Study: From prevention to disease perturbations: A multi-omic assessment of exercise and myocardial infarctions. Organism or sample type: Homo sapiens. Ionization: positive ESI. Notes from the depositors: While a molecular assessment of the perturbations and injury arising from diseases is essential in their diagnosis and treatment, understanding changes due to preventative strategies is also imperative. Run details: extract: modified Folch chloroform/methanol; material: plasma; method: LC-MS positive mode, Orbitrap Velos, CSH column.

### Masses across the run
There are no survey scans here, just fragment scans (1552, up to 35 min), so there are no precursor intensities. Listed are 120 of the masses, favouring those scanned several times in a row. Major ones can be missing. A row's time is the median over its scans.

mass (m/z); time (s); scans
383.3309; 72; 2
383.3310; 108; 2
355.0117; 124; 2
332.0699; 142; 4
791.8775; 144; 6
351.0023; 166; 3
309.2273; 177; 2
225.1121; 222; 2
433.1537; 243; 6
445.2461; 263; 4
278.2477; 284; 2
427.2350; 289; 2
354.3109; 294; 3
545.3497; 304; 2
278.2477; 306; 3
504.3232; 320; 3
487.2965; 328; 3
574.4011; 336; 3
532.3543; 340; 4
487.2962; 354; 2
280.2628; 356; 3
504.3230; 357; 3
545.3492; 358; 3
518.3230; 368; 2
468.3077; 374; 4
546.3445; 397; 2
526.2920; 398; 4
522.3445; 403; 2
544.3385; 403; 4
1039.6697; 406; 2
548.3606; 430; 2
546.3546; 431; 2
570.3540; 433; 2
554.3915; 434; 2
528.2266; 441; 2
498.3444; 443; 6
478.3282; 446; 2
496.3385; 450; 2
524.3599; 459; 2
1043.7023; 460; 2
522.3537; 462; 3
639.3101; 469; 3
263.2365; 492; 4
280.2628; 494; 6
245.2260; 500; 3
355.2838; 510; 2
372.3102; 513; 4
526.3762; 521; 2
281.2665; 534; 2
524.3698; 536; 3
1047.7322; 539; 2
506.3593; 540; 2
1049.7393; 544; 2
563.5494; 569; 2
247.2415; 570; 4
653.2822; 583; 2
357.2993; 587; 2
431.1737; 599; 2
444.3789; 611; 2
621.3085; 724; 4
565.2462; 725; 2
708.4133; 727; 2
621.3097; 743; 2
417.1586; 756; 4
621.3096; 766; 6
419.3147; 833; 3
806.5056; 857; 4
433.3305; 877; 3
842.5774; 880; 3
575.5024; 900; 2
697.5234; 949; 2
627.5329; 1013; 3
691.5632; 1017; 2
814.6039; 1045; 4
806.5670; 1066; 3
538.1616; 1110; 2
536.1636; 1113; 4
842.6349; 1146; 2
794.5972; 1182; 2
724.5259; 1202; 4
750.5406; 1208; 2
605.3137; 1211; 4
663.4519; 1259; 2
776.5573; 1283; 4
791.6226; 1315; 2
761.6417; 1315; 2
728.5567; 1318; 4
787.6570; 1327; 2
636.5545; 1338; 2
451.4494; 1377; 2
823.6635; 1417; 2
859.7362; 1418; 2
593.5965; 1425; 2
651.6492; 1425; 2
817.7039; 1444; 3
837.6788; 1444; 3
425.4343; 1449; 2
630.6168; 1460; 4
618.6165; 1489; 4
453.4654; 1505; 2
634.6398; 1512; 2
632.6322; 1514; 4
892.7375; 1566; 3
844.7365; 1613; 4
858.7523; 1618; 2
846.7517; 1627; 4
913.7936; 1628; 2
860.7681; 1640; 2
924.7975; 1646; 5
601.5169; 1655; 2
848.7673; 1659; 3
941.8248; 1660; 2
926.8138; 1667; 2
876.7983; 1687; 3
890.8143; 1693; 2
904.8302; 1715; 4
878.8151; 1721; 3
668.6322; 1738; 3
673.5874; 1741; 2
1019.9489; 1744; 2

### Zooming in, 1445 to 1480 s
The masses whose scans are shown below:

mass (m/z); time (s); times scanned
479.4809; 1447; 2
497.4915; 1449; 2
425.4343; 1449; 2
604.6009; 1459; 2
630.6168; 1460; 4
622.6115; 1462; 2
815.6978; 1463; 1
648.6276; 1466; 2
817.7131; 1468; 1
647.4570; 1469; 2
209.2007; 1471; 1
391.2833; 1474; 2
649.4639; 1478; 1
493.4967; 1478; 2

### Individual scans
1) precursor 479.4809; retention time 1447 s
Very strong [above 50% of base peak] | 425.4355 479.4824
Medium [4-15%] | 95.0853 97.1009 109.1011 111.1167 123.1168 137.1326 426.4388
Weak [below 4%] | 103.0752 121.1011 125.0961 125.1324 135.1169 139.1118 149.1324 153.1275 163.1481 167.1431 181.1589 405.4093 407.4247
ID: Best ion formula, uncertain: C32H63O2+.
Peaks: 479.4824: C32H63O2+ precursor; 425.4355: C28H57O2+ loss of C4H6; 407.4247: C28H55O+ loss of C4H8O; 405.4093: C28H53O+ loss of C4H10O; 181.1589: C12H21O+; 167.1431: C11H19O+; 163.1481: C12H19+; 153.1275: C10H17O+; 149.1324: C11H17+; 139.1118: C9H15O+; 137.1326: C10H17+; 135.1169: C10H15+; 125.1324: C9H17+; 125.0961: C8H13O+; 123.1168: C9H15+; 121.1011: C9H13+; 111.1167: C8H15+; 109.1011: C8H13+; 103.0752: C5H11O2+; 97.1009: C7H13+; 95.0853: C7H11+

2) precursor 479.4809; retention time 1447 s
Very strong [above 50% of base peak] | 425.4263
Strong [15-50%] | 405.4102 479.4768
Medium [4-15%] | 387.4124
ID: Best ion formula, uncertain: C32H63O2+. Another ion of the same compound would help confirm this. Some main peaks are unassigned, so the spectrum may be mixed.

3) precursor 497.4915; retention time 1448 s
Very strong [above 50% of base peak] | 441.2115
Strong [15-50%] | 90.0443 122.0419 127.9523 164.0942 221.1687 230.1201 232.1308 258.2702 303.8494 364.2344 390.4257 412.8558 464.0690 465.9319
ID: Best ion formula, uncertain: C32H65O3+. A better scan would help confirm this.

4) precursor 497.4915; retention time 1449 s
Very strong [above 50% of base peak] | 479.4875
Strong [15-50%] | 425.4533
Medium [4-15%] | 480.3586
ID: Best ion formula, uncertain: C32H65O3+.

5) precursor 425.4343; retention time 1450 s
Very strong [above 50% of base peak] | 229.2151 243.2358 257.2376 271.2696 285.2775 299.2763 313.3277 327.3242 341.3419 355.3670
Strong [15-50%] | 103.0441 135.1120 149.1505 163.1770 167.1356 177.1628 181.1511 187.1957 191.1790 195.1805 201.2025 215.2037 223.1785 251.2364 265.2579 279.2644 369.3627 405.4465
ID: Best ion formula, uncertain: C28H57O2+. Some main peaks are unassigned, so the spectrum may be mixed.

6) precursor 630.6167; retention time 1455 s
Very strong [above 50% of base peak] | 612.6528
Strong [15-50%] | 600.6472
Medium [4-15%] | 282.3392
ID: Composition C42H80NO2+; not identified further. A better scan would help confirm this. Some main peaks are unassigned, so the spectrum may be mixed.

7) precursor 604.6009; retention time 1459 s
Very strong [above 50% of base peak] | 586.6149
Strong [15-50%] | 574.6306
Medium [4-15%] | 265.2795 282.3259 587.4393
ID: Best ion formula, uncertain: C40H78NO2+. A better scan would help confirm this. Some main peaks are unassigned, so the spectrum may be mixed.

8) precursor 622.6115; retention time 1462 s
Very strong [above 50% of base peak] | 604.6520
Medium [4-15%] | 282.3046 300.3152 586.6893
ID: Composition C40H80NO3+; not identified further. A better scan would help confirm this. Some main peaks are unassigned, so the spectrum may be mixed.

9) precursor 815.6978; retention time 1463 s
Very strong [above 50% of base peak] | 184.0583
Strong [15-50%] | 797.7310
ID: Best ion formula, uncertain: C47H96N2O6P+. Some main peaks are unassigned, so the spectrum may be mixed.

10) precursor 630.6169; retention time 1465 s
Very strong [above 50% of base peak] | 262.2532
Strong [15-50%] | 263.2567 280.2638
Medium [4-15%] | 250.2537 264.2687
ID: A weak lead: Cer 42:2;O2, C42H81NO3, [M+H-H2O]+.
Peaks: 280.2638: C18H34NO+; 264.2687: C18H34N+; 262.2532: C18H32N+; 250.2537: C17H32N+

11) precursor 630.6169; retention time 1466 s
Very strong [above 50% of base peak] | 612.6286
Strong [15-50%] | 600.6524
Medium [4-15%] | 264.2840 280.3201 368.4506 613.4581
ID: Likely inorganic or metal-containing ion.

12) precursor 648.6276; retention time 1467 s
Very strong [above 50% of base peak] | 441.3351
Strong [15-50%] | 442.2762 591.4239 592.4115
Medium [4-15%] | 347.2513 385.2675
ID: Composition C42H82NO3+; not identified further. A better scan would help confirm this.

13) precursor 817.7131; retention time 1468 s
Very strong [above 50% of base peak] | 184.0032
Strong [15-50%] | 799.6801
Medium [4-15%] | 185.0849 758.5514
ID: Best ion formula, uncertain: C47H98N2O6P+. A better scan would help confirm this.

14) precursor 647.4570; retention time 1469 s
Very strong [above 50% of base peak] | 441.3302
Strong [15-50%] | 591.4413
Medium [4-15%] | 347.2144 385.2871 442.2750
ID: Composition C42H64O3P+; not identified further. A better scan would help confirm this.

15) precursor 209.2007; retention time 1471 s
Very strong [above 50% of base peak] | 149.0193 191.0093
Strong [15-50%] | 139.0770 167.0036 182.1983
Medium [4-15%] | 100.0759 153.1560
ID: Composition C13H25N2+; not identified further. A better scan would help confirm this. Some main peaks are unassigned, so the spectrum may be mixed.

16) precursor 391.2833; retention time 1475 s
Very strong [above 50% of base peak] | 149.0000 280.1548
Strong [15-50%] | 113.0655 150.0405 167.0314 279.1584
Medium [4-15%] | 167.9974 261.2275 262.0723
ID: Ion C24H39O4+, likely [M+H]+ of C24H38O4; structure open. Some main peaks are unassigned, so the spectrum may be mixed.

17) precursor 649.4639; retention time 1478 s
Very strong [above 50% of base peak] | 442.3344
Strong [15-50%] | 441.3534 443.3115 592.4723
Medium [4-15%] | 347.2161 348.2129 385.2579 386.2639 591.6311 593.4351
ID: Best ion formula, uncertain: C42H64O3P+. What was isolated is the M+2 isotope of that ion.

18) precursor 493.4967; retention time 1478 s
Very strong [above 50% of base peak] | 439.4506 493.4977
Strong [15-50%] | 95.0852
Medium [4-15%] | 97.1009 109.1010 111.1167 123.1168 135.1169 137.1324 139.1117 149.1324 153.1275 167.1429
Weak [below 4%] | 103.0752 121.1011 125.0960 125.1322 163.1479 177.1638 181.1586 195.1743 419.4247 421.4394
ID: Best ion formula, uncertain: C33H65O2+. A better scan would help confirm this.
Peaks: 493.4977: C33H65O2+ precursor; 439.4506: C29H59O2+ loss of C4H6; 421.4394: C29H57O+ loss of C4H8O; 419.4247: C29H55O+ loss of C4H10O; 195.1743: C13H23O+; 181.1586: C12H21O+; 177.1638: C13H21+; 167.1429: C11H19O+; 163.1479: C12H19+; 153.1275: C10H17O+; 149.1324: C11H17+; 139.1117: C9H15O+; 137.1324: C10H17+; 135.1169: C10H15+; 125.1322: C9H17+; 125.0960: C8H13O+; 123.1168: C9H15+; 121.1011: C9H13+; 111.1167: C8H15+; 109.1010: C8H13+; 103.0752: C5H11O2+; 97.1009: C7H13+; 95.0852: C7H11+

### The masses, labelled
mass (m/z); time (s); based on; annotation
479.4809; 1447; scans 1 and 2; tentatively C32H63O2+
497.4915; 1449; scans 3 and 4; tentatively C32H65O3+
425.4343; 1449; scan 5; tentatively C28H57O2+ (the spectrum may be mixed)
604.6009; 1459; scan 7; tentatively C40H78NO2+ (the spectrum may be mixed)
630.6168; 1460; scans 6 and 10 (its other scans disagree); tentatively Cer 42:2;O2, C42H81NO3 [M+H-H2O]+
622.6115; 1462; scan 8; probably C40H80NO3+ (the spectrum may be mixed)
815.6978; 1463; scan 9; tentatively C47H96N2O6P+ (the spectrum may be mixed)
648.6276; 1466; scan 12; probably C42H82NO3+
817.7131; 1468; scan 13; tentatively C47H98N2O6P+
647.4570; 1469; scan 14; probably C42H64O3P+
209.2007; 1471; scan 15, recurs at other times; probably C13H25N2+ (the spectrum may be mixed) (perhaps background, or a peak's tail)
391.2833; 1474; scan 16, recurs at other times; probably C24H38O4 [M+H]+ (the spectrum may be mixed) (perhaps background, or a peak's tail)
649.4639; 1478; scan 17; perhaps an isotope peak of C42H64O3P+
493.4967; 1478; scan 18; tentatively C33H65O2+